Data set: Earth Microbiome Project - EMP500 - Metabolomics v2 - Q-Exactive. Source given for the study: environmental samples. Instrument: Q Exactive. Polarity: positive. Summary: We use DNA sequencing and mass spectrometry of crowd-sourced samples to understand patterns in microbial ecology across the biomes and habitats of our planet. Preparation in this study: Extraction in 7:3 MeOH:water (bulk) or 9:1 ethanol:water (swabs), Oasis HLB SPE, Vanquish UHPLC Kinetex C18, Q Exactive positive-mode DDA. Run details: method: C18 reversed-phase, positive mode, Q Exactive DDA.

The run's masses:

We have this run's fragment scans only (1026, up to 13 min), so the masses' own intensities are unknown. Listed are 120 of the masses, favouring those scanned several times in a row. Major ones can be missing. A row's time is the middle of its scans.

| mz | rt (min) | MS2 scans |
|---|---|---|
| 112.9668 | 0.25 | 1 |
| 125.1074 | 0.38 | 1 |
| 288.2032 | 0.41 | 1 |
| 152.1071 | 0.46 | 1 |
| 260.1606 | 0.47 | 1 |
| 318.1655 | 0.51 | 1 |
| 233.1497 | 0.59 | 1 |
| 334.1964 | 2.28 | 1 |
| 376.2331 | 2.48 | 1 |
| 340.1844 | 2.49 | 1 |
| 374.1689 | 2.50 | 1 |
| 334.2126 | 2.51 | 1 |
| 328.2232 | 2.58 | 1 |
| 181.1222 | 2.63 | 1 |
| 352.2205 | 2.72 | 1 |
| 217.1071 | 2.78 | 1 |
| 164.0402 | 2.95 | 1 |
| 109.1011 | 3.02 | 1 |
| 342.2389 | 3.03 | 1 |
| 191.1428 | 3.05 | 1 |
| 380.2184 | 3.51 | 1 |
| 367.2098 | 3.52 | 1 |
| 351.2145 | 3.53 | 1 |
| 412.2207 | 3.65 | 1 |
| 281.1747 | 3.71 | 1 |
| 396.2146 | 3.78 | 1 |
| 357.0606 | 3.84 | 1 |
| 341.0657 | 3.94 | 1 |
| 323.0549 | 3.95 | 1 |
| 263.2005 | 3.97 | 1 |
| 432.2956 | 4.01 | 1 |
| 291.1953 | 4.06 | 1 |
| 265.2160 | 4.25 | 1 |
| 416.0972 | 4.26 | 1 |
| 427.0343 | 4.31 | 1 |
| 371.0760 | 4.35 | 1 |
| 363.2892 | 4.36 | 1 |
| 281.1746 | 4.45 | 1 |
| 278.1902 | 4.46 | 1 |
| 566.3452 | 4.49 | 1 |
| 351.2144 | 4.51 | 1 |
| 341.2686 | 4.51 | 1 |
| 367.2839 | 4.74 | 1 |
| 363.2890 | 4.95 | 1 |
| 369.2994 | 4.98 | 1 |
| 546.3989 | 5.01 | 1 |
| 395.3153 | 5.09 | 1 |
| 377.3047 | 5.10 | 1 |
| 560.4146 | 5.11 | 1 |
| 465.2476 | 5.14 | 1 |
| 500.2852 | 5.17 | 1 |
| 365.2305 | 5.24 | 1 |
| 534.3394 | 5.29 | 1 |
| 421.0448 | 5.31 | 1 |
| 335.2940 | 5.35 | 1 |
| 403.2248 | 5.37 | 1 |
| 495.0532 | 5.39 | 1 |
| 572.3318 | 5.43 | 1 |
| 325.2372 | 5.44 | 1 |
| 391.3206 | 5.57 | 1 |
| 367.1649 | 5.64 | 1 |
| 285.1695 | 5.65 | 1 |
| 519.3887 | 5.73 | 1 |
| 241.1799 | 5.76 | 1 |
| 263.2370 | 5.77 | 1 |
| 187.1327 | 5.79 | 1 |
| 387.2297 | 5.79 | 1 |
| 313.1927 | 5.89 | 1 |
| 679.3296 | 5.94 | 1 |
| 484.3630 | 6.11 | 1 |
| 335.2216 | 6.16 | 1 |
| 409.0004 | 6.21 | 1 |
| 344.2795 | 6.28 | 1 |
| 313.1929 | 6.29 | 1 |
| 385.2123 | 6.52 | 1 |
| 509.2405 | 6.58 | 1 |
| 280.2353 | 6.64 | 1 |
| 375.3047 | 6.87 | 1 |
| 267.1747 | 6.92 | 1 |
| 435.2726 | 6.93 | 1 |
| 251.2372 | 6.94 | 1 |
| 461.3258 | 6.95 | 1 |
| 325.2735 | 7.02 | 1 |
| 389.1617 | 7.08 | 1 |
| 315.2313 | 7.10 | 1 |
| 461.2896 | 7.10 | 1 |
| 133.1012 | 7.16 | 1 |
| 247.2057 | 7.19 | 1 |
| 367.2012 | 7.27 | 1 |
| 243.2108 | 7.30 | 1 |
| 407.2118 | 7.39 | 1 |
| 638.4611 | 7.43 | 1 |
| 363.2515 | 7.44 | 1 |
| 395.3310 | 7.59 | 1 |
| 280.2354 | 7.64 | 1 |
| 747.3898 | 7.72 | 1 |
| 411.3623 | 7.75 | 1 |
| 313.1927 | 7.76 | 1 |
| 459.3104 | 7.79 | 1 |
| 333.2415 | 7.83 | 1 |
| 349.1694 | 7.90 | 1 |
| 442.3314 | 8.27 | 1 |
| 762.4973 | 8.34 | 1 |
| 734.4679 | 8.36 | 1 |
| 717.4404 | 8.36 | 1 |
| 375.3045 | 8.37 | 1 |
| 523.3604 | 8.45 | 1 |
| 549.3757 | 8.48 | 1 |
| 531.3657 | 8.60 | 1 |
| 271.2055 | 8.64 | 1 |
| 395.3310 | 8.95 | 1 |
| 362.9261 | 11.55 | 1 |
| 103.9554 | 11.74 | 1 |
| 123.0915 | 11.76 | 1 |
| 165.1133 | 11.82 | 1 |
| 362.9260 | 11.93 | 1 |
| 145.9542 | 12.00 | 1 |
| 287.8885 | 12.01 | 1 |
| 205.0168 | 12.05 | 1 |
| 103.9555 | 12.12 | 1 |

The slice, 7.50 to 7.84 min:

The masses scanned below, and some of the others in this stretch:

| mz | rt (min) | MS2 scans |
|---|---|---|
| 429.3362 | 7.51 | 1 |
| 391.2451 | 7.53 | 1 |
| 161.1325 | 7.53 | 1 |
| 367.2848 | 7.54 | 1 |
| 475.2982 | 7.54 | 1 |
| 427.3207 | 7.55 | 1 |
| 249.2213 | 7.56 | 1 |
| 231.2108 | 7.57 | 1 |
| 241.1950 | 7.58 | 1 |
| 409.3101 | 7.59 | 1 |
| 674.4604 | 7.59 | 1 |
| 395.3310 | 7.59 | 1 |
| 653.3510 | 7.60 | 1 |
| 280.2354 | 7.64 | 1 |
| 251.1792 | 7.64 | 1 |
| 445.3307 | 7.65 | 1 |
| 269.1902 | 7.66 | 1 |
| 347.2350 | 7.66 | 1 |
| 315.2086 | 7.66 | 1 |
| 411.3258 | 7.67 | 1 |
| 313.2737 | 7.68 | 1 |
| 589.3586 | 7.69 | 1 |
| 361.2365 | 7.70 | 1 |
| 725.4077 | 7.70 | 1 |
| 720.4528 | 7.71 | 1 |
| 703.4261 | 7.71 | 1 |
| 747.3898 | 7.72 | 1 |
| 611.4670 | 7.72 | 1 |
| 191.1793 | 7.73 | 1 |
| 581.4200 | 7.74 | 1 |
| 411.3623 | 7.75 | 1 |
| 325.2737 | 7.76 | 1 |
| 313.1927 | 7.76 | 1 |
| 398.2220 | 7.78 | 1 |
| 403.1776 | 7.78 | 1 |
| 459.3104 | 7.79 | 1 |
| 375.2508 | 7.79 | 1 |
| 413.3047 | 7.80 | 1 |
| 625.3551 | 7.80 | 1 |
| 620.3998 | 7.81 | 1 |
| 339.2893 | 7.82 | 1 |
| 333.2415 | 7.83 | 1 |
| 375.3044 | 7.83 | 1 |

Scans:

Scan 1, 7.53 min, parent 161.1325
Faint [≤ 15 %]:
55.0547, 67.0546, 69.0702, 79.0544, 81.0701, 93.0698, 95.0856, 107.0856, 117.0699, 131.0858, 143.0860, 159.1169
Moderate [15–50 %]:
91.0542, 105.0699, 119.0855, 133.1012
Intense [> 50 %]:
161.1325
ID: Ion formula C12H17+; adduct and structure open.
Peak assignments: 55.0547 C4H7+ | 67.0546 C5H7+ (loss of C7H10) | 69.0702 C5H9+ (loss of C7H8) | 79.0544 C6H7+ (loss of C6H10) | 81.0701 C6H9+ (loss of C6H8) | 91.0542 C7H7+ (loss of C5H10) | 93.0698 C7H9+ (loss of C5H8) | 95.0856 C7H11+ (loss of C5H6) | 105.0699 C8H9+ (loss of C4H8) | 107.0856 C8H11+ (loss of C4H6) | 117.0699 C9H9+ (loss of C3H8) | 119.0855 C9H11+ (loss of C3H6) | 131.0858 C10H11+ (loss of C2H6) | 161.1325 precursor

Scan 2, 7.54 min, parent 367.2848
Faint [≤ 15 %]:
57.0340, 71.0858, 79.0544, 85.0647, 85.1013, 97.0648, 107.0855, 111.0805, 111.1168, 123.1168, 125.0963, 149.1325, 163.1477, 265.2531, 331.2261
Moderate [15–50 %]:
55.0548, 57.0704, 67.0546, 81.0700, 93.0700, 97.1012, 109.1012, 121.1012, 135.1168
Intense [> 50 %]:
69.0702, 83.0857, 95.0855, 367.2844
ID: Ion formula C22H39O4+; adduct and structure open.
Peak assignments: 55.0548 C4H7+ | 57.0340 C3H5O+ | 57.0704 C4H9+ | 67.0546 C5H7+ | 69.0702 C5H9+ | 71.0858 C5H11+ | 79.0544 C6H7+ | 81.0700 C6H9+ | 83.0857 C6H11+ | 85.0647 C5H9O+ | 85.1013 C6H13+ | 93.0700 C7H9+ | 95.0855 C7H11+ | 97.0648 C6H9O+ | 97.1012 C7H13+ | 107.0855 C8H11+ | 109.1012 C8H13+ | 111.0805 C7H11O+ | 111.1168 C8H15+ | 123.1168 C9H15+ | 125.0963 C8H13O+ | 149.1325 C11H17+ | 163.1477 C12H19+ | 265.2531 C18H33O+ | 367.2844 precursor

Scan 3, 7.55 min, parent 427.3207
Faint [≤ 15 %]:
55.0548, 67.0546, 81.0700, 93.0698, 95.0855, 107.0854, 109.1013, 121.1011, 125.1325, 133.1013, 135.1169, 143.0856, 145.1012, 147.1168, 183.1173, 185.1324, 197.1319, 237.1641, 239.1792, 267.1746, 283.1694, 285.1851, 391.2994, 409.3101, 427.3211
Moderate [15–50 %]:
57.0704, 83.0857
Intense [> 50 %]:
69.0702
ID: Ion formula C28H43O3+; adduct and structure open. Class: Steroids and steroid derivatives.
Peak assignments: 55.0548 C4H7+ | 57.0704 C4H9+ | 69.0702 C5H9+ | 81.0700 C6H9+ | 83.0857 C6H11+ | 95.0855 C7H11+ | 107.0854 C8H11+ | 125.1325 C9H17+ | 145.1012 C11H13+ | 185.1324 C14H17+ | 239.1792 C18H23+ | 267.1746 C19H23O+ | 283.1694 C19H23O2+ | 285.1851 C19H25O2+ | 391.2994 C28H39O+ (loss of 2 H2O) | 409.3101 C28H41O2+ (loss of H2O) | 427.3211 precursor

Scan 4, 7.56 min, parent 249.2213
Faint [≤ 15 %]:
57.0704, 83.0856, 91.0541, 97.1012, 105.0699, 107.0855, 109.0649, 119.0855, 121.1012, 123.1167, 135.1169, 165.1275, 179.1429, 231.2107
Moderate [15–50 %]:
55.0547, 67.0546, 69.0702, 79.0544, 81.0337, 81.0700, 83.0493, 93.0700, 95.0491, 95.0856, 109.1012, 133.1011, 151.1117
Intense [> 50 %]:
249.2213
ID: Ion formula C17H29O+; adduct and structure open.
Peak assignments: 55.0547 C4H7+ | 57.0704 C4H9+ | 67.0546 C5H7+ | 69.0702 C5H9+ | 79.0544 C6H7+ | 81.0337 C5H5O+ | 81.0700 C6H9+ | 83.0493 C5H7O+ | 83.0856 C6H11+ | 91.0541 C7H7+ | 93.0700 C7H9+ | 95.0491 C6H7O+ | 95.0856 C7H11+ | 97.1012 C7H13+ | 105.0699 C8H9+ | 107.0855 C8H11+ | 109.0649 C7H9O+ | 109.1012 C8H13+ | 119.0855 C9H11+ | 123.1167 C9H15+ | 151.1117 C10H15O+ (loss of C7H14) | 165.1275 C11H17O+ (loss of C6H12) | 179.1429 C12H19O+ (loss of C5H10) | 231.2107 C17H27+ (loss of H2O) | 249.2213 precursor

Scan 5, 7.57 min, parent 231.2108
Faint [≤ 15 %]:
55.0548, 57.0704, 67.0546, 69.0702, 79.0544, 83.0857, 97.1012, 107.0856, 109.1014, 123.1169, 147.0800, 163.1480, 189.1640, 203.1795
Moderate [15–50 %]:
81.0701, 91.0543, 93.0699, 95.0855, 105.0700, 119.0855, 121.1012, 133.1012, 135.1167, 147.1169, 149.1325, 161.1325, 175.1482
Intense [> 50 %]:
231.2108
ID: Ion formula C17H27+; adduct and structure open.
Peak assignments: 55.0548 C4H7+ | 57.0704 C4H9+ | 67.0546 C5H7+ | 69.0702 C5H9+ | 79.0544 C6H7+ | 81.0701 C6H9+ | 83.0857 C6H11+ | 91.0543 C7H7+ | 93.0699 C7H9+ | 95.0855 C7H11+ | 97.1012 C7H13+ | 105.0700 C8H9+ | 107.0856 C8H11+ | 109.1014 C8H13+ | 119.0855 C9H11+ | 123.1169 C9H15+ | 149.1325 C11H17+ (loss of C6H10) | 161.1325 C12H17+ (loss of C5H10) | 163.1480 C12H19+ (loss of C5H8) | 175.1482 C13H19+ (loss of C4H8) | 189.1640 C14H21+ (loss of C3H6) | 203.1795 C15H23+ (loss of C2H4) | 231.2108 precursor

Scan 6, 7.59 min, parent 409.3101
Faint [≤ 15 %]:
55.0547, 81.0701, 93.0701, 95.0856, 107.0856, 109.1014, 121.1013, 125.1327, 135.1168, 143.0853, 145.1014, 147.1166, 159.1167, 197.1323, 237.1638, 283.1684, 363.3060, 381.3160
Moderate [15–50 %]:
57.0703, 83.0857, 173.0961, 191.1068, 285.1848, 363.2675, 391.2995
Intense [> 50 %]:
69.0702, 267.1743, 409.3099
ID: Ion formula C28H41O2+; adduct and structure open. Class: Steroids and steroid derivatives.
Peak assignments: 55.0547 C4H7+ | 57.0703 C4H9+ | 69.0702 C5H9+ | 81.0701 C6H9+ | 83.0857 C6H11+ | 93.0701 C7H9+ | 95.0856 C7H11+ | 107.0856 C8H11+ | 109.1014 C8H13+ | 125.1327 C9H17+ | 143.0853 C11H11+ | 145.1014 C11H13+ | 159.1167 C12H15+ | 173.0961 C12H13O+ | 191.1068 C12H15O2+ | 197.1323 C15H17+ | 237.1638 C18H21+ | 267.1743 C19H23O+ | 283.1684 C19H23O2+ | 285.1848 C19H25O2+ | 363.2675 C26H35O+ (loss of C2H6O) | 381.3160 C27H41O+ (loss of CO) | 391.2995 C28H39O+ (loss of H2O) | 409.3099 precursor

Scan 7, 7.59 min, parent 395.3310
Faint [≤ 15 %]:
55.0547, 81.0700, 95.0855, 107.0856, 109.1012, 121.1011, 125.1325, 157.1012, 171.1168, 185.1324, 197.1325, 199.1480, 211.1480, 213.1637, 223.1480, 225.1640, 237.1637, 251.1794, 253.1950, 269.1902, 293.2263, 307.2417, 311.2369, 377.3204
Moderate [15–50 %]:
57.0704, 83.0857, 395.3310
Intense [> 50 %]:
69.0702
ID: C28H43O+; most likely C28H42O as [M+H]+. No structure assigned. Class: Steroids and steroid derivatives.
Candidates, with the chance of each: CC(C)C(C)C=CC(C)C1CC=C2C3=C(CCC21C)C1(C)CCC(O)CC1=CC3 as [M+H]+ (0.22) | Cerevisterol, CC(C)C(C)C=CC(C)C1CCC2C3=CC(O)C4(O)CC(O)CCC4(C)C3CCC21C as [M+H-2H2O]+ (0.14) | none of these (0.64)
Peak assignments: 55.0547 C4H7+ | 57.0704 C4H9+ | 69.0702 C5H9+ | 81.0700 C6H9+ | 83.0857 C6H11+ | 95.0855 C7H11+ | 107.0856 C8H11+ | 109.1012 C8H13+ | 125.1325 C9H17+ | 157.1012 C12H13+ | 171.1168 C13H15+ | 185.1324 C14H17+ | 197.1325 C15H17+ | 199.1480 C15H19+ | 211.1480 C16H19+ | 213.1637 C16H21+ | 223.1480 C17H19+ | 225.1640 C17H21+ | 237.1637 C18H21+ | 251.1794 C19H23+ | 253.1950 C19H25+ | 269.1902 C19H25O+ | 293.2263 C22H29+ | 307.2417 C23H31+ (loss of C5H12O) | 311.2369 C22H31O+ (loss of C6H12) | 377.3204 C28H41+ (loss of H2O) | 395.3310 precursor

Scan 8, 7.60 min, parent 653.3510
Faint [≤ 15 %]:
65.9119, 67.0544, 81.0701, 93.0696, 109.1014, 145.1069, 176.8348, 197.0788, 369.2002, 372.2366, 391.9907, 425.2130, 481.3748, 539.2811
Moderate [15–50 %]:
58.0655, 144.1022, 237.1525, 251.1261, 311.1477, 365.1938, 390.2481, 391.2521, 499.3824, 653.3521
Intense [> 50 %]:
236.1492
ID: Ion formula probably C32H54NaO12+. Another ion of the same compound would help confirm this.

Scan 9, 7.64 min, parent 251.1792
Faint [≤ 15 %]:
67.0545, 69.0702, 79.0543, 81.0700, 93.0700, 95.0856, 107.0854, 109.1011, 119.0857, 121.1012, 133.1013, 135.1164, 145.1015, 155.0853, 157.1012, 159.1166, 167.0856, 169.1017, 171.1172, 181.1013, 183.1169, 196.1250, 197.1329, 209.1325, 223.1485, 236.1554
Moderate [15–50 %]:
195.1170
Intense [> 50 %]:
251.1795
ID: Ion formula C19H23+; adduct and structure open.
Peak assignments: 67.0545 C5H7+ | 69.0702 C5H9+ | 79.0543 C6H7+ | 81.0700 C6H9+ | 93.0700 C7H9+ | 95.0856 C7H11+ | 107.0854 C8H11+ | 109.1011 C8H13+ | 119.0857 C9H11+ | 145.1015 C11H13+ | 155.0853 C12H11+ (loss of C7H12) | 157.1012 C12H13+ (loss of C7H10) | 159.1166 C12H15+ (loss of C7H8) | 167.0856 C13H11+ (loss of C6H12) | 169.1017 C13H13+ (loss of C6H10) | 171.1172 C13H15+ (loss of C6H8) | 181.1013 C14H13+ (loss of C5H10) | 183.1169 C14H15+ (loss of C5H8) | 195.1170 C15H15+ (loss of C4H8) | 196.1250 C15H16+• | 197.1329 C15H17+ (loss of C4H6) | 209.1325 C16H17+ (loss of C3H6) | 223.1485 C17H19+ (loss of C2H4) | 236.1554 C18H20+• | 251.1795 precursor

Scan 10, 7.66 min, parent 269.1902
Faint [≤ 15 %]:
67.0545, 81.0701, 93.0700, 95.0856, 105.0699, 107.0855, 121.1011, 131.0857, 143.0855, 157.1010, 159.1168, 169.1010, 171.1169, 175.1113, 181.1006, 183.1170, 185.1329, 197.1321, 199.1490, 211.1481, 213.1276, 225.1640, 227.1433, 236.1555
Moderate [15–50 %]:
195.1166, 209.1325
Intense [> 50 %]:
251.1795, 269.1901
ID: Ion formula C19H25O+; adduct and structure open. Class: Steroids and steroid derivatives.
Candidates, with the chance of each: CC12CCC(O)CC1=CCC1=C2CCC2(C)C(=O)CCC12 as [M+H-H2O]+ (0.14) | CC12CCC3C(C=CC4=CC=CCC43C)C1CCC2=O as [M+H]+ (0.13) | none of these (0.73)
Peak assignments: 67.0545 C5H7+ | 81.0701 C6H9+ | 93.0700 C7H9+ | 95.0856 C7H11+ | 131.0857 C10H11+ | 143.0855 C11H11+ | 157.1010 C12H13+ | 159.1168 C12H15+ | 171.1169 C13H15+ (loss of C6H10O) | 183.1170 C14H15+ (loss of C5H10O) | 185.1329 C14H17+ (loss of C5H8O) | 195.1166 C15H15+ (loss of C4H10O) | 209.1325 C16H17+ (loss of C3H8O) | 211.1481 C16H19+ (loss of C3H6O) | 213.1276 C15H17O+ (loss of C4H8) | 225.1640 C17H21+ (loss of C2H4O) | 227.1433 C16H19O+ (loss of C3H6) | 251.1795 C19H23+ (loss of H2O) | 269.1901 precursor

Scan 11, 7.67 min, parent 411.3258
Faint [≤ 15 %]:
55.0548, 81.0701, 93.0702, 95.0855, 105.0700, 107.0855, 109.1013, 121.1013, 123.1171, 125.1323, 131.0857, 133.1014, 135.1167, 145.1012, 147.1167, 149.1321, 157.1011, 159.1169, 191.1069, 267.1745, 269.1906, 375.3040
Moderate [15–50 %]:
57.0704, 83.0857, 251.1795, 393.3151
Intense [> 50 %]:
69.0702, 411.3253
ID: Ion formula C28H43O2+; adduct and structure open. Class: Steroids and steroid derivatives.
Peak assignments: 55.0548 C4H7+ | 57.0704 C4H9+ | 69.0702 C5H9+ | 81.0701 C6H9+ | 83.0857 C6H11+ | 93.0702 C7H9+ | 95.0855 C7H11+ | 105.0700 C8H9+ | 107.0855 C8H11+ | 109.1013 C8H13+ | 123.1171 C9H15+ | 125.1323 C9H17+ | 131.0857 C10H11+ | 145.1012 C11H13+ | 149.1321 C11H17+ | 157.1011 C12H13+ | 159.1169 C12H15+ | 191.1069 C12H15O2+ | 251.1795 C19H23+ | 267.1745 C19H23O+ | 269.1906 C19H25O+ | 375.3040 C28H39+ (loss of 2 H2O) | 393.3151 C28H41O+ (loss of H2O) | 411.3253 precursor

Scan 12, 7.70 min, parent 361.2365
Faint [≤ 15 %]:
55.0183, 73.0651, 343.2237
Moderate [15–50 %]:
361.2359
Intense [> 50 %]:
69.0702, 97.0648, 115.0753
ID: Level 4: C22H33O4+.
Peak assignments: 55.0183 C3H3O+ | 69.0702 C5H9+ | 73.0651 C4H9O+ | 97.0648 C6H9O+ | 115.0753 C6H11O2+ | 361.2359 precursor

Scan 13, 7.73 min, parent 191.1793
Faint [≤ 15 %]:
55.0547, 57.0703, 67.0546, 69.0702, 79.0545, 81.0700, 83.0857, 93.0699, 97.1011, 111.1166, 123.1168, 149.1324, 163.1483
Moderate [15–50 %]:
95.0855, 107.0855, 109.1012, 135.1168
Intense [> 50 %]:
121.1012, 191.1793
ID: Ion formula C14H23+; adduct and structure open.
Peak assignments: 55.0547 C4H7+ | 67.0546 C5H7+ | 69.0702 C5H9+ | 79.0545 C6H7+ | 81.0700 C6H9+ | 83.0857 C6H11+ | 93.0699 C7H9+ (loss of C7H14) | 95.0855 C7H11+ (loss of C7H12) | 97.1011 C7H13+ (loss of C7H10) | 107.0855 C8H11+ (loss of C6H12) | 109.1012 C8H13+ (loss of C6H10) | 123.1168 C9H15+ (loss of C5H8) | 149.1324 C11H17+ (loss of C3H6) | 163.1483 C12H19+ (loss of C2H4) | 191.1793 precursor

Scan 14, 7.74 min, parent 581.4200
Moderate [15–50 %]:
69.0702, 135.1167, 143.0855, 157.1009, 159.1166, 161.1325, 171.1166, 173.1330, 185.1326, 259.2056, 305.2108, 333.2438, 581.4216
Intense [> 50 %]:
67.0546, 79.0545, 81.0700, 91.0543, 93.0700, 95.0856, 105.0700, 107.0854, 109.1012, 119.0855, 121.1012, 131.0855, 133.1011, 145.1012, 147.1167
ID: Ion formula C37H57O5+; adduct and structure open.
Peak assignments: 67.0546 C5H7+ | 69.0702 C5H9+ | 79.0545 C6H7+ | 81.0700 C6H9+ | 91.0543 C7H7+ | 93.0700 C7H9+ | 95.0856 C7H11+ | 105.0700 C8H9+ | 107.0854 C8H11+ | 109.1012 C8H13+ | 119.0855 C9H11+ | 131.0855 C10H11+ | 143.0855 C11H11+ | 145.1012 C11H13+ | 157.1009 C12H13+ | 159.1166 C12H15+ | 161.1325 C12H17+ | 171.1166 C13H15+ | 173.1330 C13H17+ | 185.1326 C14H17+ | 259.2056 C18H27O+ | 305.2108 C19H29O3+ | 581.4216 precursor

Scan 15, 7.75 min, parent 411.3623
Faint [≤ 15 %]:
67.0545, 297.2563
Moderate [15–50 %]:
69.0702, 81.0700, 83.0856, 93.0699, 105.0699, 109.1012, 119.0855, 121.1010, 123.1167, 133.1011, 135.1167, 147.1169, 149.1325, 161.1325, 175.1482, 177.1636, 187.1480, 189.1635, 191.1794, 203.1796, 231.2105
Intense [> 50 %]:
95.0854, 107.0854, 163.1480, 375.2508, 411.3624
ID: Ion formula C29H47O+; adduct and structure open. Class: Prenol lipids.
Peak assignments: 67.0545 C5H7+ | 69.0702 C5H9+ | 81.0700 C6H9+ | 83.0856 C6H11+ | 93.0699 C7H9+ | 95.0854 C7H11+ | 105.0699 C8H9+ | 107.0854 C8H11+ | 109.1012 C8H13+ | 119.0855 C9H11+ | 123.1167 C9H15+ | 149.1325 C11H17+ | 161.1325 C12H17+ | 163.1480 C12H19+ | 175.1482 C13H19+ | 177.1636 C13H21+ | 187.1480 C14H19+ | 189.1635 C14H21+ | 191.1794 C14H23+ | 203.1796 C15H23+ | 231.2105 C17H27+ | 411.3624 precursor

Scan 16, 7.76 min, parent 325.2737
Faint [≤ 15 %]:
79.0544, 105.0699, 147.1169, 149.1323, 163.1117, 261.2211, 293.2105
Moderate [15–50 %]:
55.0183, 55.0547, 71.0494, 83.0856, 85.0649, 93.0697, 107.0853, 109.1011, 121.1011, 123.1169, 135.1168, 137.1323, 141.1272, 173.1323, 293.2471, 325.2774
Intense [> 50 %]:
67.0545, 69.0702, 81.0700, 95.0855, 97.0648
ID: Level 3: related to FA 20:3, with +H2O (+18.0106 Da). 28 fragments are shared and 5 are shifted. Ion formula C20H37O3+. Suggests water added: a hydrated form, or a less dehydrated ion of the same compound. The scaffold is a hypothesis.
Peak assignments: 55.0547 C4H7+ | 67.0545 C5H7+ | 69.0702 C5H9+ | 79.0544 C6H7+ | 81.0700 C6H9+ | 83.0856 C6H11+ | 85.0649 C5H9O+ | 93.0697 C7H9+ | 95.0855 C7H11+ | 97.0648 C6H9O+ | 105.0699 C8H9+ | 107.0853 C8H11+ | 109.1011 C8H13+ | 123.1169 C9H15+ | 137.1323 C10H17+ | 141.1272 C9H17O+ | 149.1323 C11H17+ | 163.1117 C11H15O+ | 173.1323 C13H17+ | 261.2211 C18H29O+ | 325.2774 precursor

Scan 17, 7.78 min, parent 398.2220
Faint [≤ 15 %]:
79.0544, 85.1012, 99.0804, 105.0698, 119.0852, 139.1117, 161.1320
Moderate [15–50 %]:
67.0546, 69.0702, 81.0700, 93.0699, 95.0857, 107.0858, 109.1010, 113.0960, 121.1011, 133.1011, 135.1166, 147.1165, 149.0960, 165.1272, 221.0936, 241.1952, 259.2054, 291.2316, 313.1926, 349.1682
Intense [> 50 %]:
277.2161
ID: Small ions: 165.1272 C11H17O+, 161.1320 C12H17+, 149.0960 C10H13O+, 139.1117 C9H15O+, 119.0852 C9H11+, 113.0960 C7H13O+, 109.1010 C8H13+, 107.0858 C8H11+, 105.0698 C8H9+, 99.0804 C6H11O+, 95.0857 C7H11+, 93.0699 C7H9+, 85.1012 C6H13+, 81.0700 C6H9+, 79.0544 C6H7+, 69.0702 C5H9+, 67.0546 C5H7+.

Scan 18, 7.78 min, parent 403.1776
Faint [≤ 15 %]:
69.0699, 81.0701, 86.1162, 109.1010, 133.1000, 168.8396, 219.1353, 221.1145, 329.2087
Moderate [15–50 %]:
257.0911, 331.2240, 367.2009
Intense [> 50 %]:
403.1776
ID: Precursor loses HCl to 367.2009. Small ions: 109.1010 C8H13+, 81.0701 C6H9+, 69.0699 C5H9+.

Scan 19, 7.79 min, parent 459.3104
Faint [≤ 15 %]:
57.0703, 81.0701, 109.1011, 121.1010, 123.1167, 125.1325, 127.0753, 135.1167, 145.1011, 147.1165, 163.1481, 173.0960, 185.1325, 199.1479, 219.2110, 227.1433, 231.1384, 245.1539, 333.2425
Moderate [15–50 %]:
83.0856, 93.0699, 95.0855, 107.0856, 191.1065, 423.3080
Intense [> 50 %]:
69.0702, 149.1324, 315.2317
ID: Ion formula C28H43O5+; adduct and structure open. Class: Prenol lipids.
Peak assignments: 57.0703 C4H9+ | 69.0702 C5H9+ | 81.0701 C6H9+ | 83.0856 C6H11+ | 93.0699 C7H9+ | 95.0855 C7H11+ | 107.0856 C8H11+ | 109.1011 C8H13+ | 123.1167 C9H15+ | 125.1325 C9H17+ | 127.0753 C7H11O2+ | 145.1011 C11H13+ | 149.1324 C11H17+ | 163.1481 C12H19+ | 173.0960 C12H13O+ | 185.1325 C14H17+ | 191.1065 C12H15O2+ | 199.1479 C15H19+ | 219.2110 C16H27+ | 227.1433 C16H19O+ | 231.1384 C15H19O2+ | 245.1539 C16H21O2+ | 315.2317 C21H31O2+ | 333.2425 C21H33O3+

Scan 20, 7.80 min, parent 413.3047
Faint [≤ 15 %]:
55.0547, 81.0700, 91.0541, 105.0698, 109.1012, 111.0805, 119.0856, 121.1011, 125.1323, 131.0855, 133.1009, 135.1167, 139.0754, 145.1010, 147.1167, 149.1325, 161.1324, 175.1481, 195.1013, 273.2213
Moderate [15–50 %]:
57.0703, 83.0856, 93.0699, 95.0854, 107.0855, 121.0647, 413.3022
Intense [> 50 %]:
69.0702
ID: Ion formula C27H41O3+; adduct and structure open. Class: Steroids and steroid derivatives.
Peak assignments: 55.0547 C4H7+ | 57.0703 C4H9+ | 69.0702 C5H9+ | 81.0700 C6H9+ | 83.0856 C6H11+ | 91.0541 C7H7+ | 93.0699 C7H9+ | 95.0854 C7H11+ | 105.0698 C8H9+ | 107.0855 C8H11+ | 109.1012 C8H13+ | 111.0805 C7H11O+ | 119.0856 C9H11+ | 121.0647 C8H9O+ | 125.1323 C9H17+ | 131.0855 C10H11+ | 139.0754 C8H11O2+ | 145.1010 C11H13+ | 149.1325 C11H17+ | 161.1324 C12H17+ | 175.1481 C13H19+ | 195.1013 C11H15O3+ | 273.2213 C19H29O+ | 413.3022 precursor

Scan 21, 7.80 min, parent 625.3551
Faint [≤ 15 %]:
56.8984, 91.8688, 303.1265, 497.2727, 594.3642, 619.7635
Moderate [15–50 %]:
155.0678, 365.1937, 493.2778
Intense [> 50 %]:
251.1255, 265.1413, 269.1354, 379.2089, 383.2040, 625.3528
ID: Candidate ion formulas, none certain: C31H54NaO11+, score 0.31.

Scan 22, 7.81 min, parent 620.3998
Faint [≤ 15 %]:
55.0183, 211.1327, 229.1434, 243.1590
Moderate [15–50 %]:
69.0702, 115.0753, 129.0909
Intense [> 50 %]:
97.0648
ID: Candidate ion formulas, none certain: C31H58NO11+, score 0.67. Assuming C31H58NO11+: assigned product ions: 243.1590 C13H23O4+, 229.1434 C12H21O4+, 211.1327 C12H19O3+, 129.0909 C7H13O2+, 115.0753 C6H11O2+, 97.0648 C6H9O+, 69.0702 C5H9+, 55.0183 C3H3O+.

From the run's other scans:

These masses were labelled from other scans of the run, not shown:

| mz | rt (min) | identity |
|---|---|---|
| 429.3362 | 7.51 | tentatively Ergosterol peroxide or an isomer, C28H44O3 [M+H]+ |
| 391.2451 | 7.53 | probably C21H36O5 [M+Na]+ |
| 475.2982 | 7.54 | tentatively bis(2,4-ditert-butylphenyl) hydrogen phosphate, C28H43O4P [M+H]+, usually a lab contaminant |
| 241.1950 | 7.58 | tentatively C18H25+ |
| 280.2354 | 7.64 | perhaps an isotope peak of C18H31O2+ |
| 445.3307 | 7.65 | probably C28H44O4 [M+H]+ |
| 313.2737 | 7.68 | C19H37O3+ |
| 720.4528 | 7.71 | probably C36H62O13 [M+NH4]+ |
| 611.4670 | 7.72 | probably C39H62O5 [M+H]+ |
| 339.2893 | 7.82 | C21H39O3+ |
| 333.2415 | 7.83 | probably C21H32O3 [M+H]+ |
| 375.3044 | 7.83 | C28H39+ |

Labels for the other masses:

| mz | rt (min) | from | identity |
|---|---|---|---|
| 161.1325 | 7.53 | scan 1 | C12H17+ |
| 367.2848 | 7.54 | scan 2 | C22H39O4+ |
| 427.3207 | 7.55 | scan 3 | C28H43O3+ |
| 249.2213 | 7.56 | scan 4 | C17H29O+ |
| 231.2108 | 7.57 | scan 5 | C17H27+ |
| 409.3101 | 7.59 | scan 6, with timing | probably [M+H-2H2O]+ of the molecule that gives 445.3307 (C28H44O4) |
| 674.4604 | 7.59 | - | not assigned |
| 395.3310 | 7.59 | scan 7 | probably C28H42O [M+H]+ |
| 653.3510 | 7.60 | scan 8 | tentatively C32H54NaO12+ |
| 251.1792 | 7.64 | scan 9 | C19H23+ |
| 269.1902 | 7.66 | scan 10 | C19H25O+ |
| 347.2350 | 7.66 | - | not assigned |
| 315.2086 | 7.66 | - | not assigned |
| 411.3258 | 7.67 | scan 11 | C28H43O2+ |
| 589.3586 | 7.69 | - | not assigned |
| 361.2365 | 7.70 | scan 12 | C22H33O4+ |
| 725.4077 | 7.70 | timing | probably [M+Na]+ of the molecule that gives 720.4528 (C36H62O13) |
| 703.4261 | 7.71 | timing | probably [M+H]+ of the molecule that gives 720.4528 (C36H62O13) |
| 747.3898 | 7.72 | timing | probably [M+2Na-H]+ of the molecule that gives 720.4528 (C36H62O13) |
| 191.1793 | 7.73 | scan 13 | C14H23+ |
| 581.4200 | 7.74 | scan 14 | C37H57O5+ |
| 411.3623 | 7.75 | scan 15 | C29H47O+ |
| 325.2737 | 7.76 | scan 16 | C20H37O3+ |
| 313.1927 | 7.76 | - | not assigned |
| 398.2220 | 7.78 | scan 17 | not assigned |
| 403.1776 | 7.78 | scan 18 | not assigned |
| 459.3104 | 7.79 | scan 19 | C28H43O5+ |
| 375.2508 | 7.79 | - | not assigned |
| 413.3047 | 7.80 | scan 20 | C27H41O3+ |
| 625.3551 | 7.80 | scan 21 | not assigned |
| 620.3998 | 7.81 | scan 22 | not assigned |

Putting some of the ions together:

- At 7.65 min, 2 masses probably come from one molecule, C28H44O4: 445.3307 [M+H]+ and 409.3101 [M+H-2H2O]+.
- At 7.71 min, 4 masses probably come from one molecule, C36H62O13: 720.4528 [M+NH4]+, 703.4261 [M+H]+, 725.4077 [M+Na]+ and 747.3898 [M+2Na-H]+.